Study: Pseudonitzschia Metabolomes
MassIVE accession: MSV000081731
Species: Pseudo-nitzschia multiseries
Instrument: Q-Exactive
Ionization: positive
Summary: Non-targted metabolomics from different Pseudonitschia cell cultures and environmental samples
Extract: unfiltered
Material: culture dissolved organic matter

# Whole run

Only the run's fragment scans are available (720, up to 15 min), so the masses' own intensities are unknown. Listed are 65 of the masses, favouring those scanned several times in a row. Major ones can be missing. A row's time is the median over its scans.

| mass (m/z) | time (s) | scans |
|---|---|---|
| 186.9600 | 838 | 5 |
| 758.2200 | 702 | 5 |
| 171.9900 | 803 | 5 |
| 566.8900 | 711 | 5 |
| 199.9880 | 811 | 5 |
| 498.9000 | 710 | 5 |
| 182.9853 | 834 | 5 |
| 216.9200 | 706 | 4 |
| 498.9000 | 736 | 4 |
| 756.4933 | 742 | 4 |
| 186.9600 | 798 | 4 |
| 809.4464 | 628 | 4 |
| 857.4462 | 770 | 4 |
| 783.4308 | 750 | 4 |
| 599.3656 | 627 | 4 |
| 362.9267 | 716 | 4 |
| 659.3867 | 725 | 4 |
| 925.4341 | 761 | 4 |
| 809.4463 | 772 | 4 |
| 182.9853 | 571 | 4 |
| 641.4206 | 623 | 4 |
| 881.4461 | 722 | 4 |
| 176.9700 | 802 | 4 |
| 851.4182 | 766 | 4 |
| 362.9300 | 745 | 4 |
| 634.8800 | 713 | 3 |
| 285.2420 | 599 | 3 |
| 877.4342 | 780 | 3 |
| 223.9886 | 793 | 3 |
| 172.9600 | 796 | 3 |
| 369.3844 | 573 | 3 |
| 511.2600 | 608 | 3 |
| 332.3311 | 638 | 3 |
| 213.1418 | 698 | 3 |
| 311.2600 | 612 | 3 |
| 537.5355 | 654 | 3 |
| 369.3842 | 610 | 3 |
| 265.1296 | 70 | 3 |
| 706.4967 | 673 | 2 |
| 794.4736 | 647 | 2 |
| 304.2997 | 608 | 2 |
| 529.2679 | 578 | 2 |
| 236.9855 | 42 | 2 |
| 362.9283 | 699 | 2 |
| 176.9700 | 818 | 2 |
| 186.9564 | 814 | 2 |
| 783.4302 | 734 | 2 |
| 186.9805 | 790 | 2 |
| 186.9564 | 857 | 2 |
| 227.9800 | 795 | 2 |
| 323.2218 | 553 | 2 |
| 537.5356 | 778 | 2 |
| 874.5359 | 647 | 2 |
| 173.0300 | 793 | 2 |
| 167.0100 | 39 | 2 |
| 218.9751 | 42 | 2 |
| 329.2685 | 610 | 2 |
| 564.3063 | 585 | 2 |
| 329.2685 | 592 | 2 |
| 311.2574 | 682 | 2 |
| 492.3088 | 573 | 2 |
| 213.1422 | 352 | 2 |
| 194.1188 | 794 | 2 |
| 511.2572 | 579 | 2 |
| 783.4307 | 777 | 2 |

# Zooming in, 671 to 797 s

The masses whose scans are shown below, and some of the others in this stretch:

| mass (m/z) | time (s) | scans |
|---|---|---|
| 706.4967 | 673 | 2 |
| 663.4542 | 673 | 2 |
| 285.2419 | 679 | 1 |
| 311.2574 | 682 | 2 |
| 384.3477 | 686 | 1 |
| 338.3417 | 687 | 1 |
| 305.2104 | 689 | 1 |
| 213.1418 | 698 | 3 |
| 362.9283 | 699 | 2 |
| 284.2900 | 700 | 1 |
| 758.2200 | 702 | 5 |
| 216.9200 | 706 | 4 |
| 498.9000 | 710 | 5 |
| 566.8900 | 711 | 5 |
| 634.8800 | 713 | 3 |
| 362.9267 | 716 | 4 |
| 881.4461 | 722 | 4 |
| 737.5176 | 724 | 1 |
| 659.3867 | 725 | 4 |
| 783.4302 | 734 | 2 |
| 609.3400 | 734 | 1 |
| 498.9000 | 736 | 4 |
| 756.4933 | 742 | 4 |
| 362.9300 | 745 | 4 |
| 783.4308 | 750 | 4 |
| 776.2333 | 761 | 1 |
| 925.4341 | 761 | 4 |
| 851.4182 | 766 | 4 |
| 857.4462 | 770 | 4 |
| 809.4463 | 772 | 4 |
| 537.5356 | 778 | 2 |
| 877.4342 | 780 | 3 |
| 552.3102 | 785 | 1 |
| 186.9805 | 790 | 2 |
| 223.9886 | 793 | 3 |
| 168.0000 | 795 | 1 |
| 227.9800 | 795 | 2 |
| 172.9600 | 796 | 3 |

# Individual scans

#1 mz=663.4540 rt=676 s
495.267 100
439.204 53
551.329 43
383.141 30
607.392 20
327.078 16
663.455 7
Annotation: [M+H]+, C42H63O4P, CC(C)(C)c1ccc(OP(=O)(Oc2ccc(C(C)(C)C)cc2C(C)(C)C)Oc2ccc(C(C)(C)C)cc2C(C)(C)C)c(C(C)(C)C)c1, Tris(2,4-di-tert-butylphenyl)phosphate [level 2] Isomers are not excluded. Compound class: Organic phosphoric acids and derivatives.
Annotated peaks:
- 663.455 = precursor
- 607.392 = C38H56O4P+
- 551.329 = C34H48O4P+
- 495.267 = C30H40O4P+
- 439.204 = C26H32O4P+
- 383.141 = C22H24O4P+

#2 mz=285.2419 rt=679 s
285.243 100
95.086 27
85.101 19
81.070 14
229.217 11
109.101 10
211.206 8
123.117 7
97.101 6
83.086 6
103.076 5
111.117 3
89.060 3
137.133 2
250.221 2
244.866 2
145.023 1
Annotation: Composition C17H33O3+; not identified further.
Annotated peaks:
- 285.243 = precursor
- 229.217 = C14H29O2+
- 211.206 = C14H27O+
- 137.133 = C10H17+
- 123.117 = C9H15+
- 111.117 = C8H15+
- 109.101 = C8H13+
- 103.076 = C5H11O2+
- 97.101 = C7H13+
- 95.086 = C7H11+
- 85.101 = C6H13+
- 83.086 = C6H11+
- 81.070 = C6H9+

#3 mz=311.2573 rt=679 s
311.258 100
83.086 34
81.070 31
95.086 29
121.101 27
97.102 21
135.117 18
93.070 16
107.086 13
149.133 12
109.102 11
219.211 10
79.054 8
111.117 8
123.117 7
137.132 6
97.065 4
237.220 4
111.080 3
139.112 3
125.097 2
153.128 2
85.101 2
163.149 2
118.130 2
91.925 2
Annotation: Composition C19H35O3+; not identified further. Likely class: Glycerolipids.
Annotated peaks:
- 311.258 = precursor
- 219.211 = C16H27+
- 163.149 = C12H19+
- 153.128 = C10H17O+
- 149.133 = C11H17+
- 139.112 = C9H15O+
- 137.132 = C10H17+
- 135.117 = C10H15+
- 125.097 = C8H13O+
- 123.117 = C9H15+
- 121.101 = C9H13+
- 111.117 = C8H15+
- 111.080 = C7H11O+
- 109.102 = C8H13+
- 107.086 = C8H11+
- 97.102 = C7H13+
- 97.065 = C6H9O+
- 95.086 = C7H11+
- 93.070 = C7H9+
- 85.101 = C6H13+
- 83.086 = C6H11+
- 81.070 = C6H9+
- 79.054 = C6H7+

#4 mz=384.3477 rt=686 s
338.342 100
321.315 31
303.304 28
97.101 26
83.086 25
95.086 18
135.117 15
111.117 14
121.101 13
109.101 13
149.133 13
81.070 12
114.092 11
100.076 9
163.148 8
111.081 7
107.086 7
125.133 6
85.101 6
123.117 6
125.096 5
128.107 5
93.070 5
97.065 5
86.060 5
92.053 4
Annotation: Ion C23H46NO3+, likely [M+H]+ of C23H45NO3; structure open.
Annotated peaks:
- 338.342 = C22H44NO+
- 321.315 = C22H41O+
- 303.304 = C22H39+
- 163.148 = C12H19+
- 149.133 = C11H17+
- 135.117 = C10H15+
- 128.107 = C7H14NO+
- 125.133 = C9H17+
- 125.096 = C8H13O+
- 123.117 = C9H15+
- 121.101 = C9H13+
- 114.092 = C6H12NO+
- 111.117 = C8H15+
- 111.081 = C7H11O+
- 109.101 = C8H13+
- 107.086 = C8H11+
- 100.076 = C5H10NO+
- 97.101 = C7H13+
- 97.065 = C6H9O+
- 95.086 = C7H11+
- 93.070 = C7H9+
- 86.060 = C4H8NO+
- 85.101 = C6H13+
- 83.086 = C6H11+
- 81.070 = C6H9+
Structure candidates for C23H45NO3 [M+H]+, most likely first:
- 0.14 23-amino-23-oxotricosanoic acid, NC(=O)CCCCCCCCCCCCCCCCCCCCCC(=O)O
- 0.86 not listed

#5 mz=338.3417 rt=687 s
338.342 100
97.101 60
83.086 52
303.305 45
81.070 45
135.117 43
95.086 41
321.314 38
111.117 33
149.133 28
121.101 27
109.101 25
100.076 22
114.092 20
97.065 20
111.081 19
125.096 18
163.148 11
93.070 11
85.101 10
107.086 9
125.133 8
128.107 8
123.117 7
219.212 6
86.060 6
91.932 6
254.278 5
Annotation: Composition C22H44NO+; not identified further. Likely class: Fatty Acyls.
Annotated peaks:
- 338.342 = precursor
- 303.305 = C22H39+
- 163.148 = C12H19+
- 149.133 = C11H17+
- 135.117 = C10H15+
- 128.107 = C7H14NO+
- 125.133 = C9H17+
- 125.096 = C8H13O+
- 123.117 = C9H15+
- 121.101 = C9H13+
- 114.092 = C6H12NO+
- 111.117 = C8H15+
- 111.081 = C7H11O+
- 109.101 = C8H13+
- 107.086 = C8H11+
- 100.076 = C5H10NO+
- 97.101 = C7H13+
- 97.065 = C6H9O+
- 95.086 = C7H11+
- 93.070 = C7H9+
- 86.060 = C4H8NO+
- 85.101 = C6H13+
- 83.086 = C6H11+
- 81.070 = C6H9+

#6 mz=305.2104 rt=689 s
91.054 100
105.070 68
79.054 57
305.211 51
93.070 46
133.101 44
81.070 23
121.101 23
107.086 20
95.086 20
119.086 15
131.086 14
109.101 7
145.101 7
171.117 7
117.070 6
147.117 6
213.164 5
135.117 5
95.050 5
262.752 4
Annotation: Composition C19H29O3+; not identified further.
Annotated peaks:
- 305.211 = precursor
- 213.164 = C16H21+
- 171.117 = C13H15+
- 147.117 = C11H15+
- 145.101 = C11H13+
- 135.117 = C10H15+
- 133.101 = C10H13+
- 131.086 = C10H11+
- 121.101 = C9H13+
- 119.086 = C9H11+
- 117.070 = C9H9+
- 109.101 = C8H13+
- 107.086 = C8H11+
- 105.070 = C8H9+
- 95.086 = C7H11+
- 95.050 = C6H7O+
- 93.070 = C7H9+
- 91.054 = C7H7+
- 81.070 = C6H9+
- 79.054 = C6H7+

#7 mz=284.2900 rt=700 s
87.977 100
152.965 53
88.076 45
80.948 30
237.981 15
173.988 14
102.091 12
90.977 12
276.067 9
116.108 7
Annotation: No confident match or formula.

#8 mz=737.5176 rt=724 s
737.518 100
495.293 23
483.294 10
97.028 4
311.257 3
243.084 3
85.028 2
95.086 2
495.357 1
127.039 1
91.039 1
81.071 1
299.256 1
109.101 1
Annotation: Small ions: 127.039 C6H7O3+, 97.028 C5H5O2+, 95.086 C7H11+, 91.039 C3H7O3+, 85.028 C4H5O2+.

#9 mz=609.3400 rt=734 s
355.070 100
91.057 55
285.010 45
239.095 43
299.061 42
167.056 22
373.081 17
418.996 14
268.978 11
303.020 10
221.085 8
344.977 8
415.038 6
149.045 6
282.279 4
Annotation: Likely siloxane background ion.

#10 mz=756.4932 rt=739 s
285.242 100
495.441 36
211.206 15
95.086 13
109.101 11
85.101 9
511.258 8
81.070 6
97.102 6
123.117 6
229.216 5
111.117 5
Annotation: SQDG 14:0_14:0, C37H70O12S, [M+NH4]+; sulfoquinovosyldiacylglycerol by its class-specific fragments.
Annotated peaks:
- 511.258 = C23H43O10S+
- 495.441 = C31H59O4+
- 285.242 = C17H33O3+
- 229.216 = C14H29O2+
- 211.206 = C14H27O+
- 123.117 = C9H15+
- 111.117 = C8H15+
- 109.101 = C8H13+
- 97.102 = C7H13+
- 95.086 = C7H11+
- 85.101 = C6H13+
- 81.070 = C6H9+

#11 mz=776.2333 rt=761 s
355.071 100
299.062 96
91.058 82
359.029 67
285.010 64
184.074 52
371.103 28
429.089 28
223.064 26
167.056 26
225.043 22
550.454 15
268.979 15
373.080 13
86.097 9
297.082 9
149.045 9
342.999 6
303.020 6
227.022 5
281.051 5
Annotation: Likely siloxane background ion.

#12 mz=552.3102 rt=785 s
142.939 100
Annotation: Candidate ion formulas, none certain: C30H51NO2PS2+ 0.09.

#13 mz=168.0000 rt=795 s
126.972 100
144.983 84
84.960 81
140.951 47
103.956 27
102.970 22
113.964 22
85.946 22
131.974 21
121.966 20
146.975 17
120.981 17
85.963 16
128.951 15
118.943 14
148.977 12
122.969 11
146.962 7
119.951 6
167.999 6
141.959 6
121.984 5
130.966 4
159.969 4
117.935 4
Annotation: Likely inorganic or metal-containing ion.

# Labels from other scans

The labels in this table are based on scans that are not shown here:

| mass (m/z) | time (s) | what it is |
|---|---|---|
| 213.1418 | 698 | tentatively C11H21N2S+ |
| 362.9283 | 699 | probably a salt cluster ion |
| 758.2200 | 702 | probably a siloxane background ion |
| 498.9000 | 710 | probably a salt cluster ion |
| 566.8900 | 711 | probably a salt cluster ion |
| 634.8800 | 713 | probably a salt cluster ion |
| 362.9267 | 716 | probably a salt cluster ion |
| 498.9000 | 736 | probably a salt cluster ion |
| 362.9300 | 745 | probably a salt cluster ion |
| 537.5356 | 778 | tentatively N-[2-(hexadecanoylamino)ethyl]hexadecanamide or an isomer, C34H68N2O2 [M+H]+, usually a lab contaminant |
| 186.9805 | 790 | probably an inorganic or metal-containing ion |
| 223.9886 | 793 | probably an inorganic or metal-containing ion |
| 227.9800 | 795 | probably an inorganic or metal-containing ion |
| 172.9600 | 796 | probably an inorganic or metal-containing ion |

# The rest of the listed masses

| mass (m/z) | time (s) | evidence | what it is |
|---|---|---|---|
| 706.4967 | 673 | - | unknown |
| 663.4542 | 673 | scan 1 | putatively Tris(2,4-di-tert-butylphenyl)phosphate, C42H63O4P [M+H]+, usually a lab contaminant |
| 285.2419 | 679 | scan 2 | C17H33O3+ |
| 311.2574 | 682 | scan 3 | C19H35O3+ |
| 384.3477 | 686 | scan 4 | probably C23H45NO3 [M+H]+ |
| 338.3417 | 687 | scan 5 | C22H44NO+ |
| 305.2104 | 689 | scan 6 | C19H29O3+ |
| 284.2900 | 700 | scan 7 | unknown |
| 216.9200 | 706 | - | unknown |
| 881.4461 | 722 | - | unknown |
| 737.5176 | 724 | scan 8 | unknown |
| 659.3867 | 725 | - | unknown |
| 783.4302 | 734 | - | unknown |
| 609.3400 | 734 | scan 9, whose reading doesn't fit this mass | unknown |
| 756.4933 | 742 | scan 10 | SQDG 14:0_14:0, C37H70O12S [M+NH4]+ |
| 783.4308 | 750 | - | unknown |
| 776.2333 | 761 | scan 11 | probably a siloxane background ion |
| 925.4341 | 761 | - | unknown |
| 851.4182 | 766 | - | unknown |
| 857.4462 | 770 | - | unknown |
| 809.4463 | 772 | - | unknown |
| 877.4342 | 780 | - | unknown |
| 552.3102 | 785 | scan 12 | unknown |
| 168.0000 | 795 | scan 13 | probably an inorganic or metal-containing ion |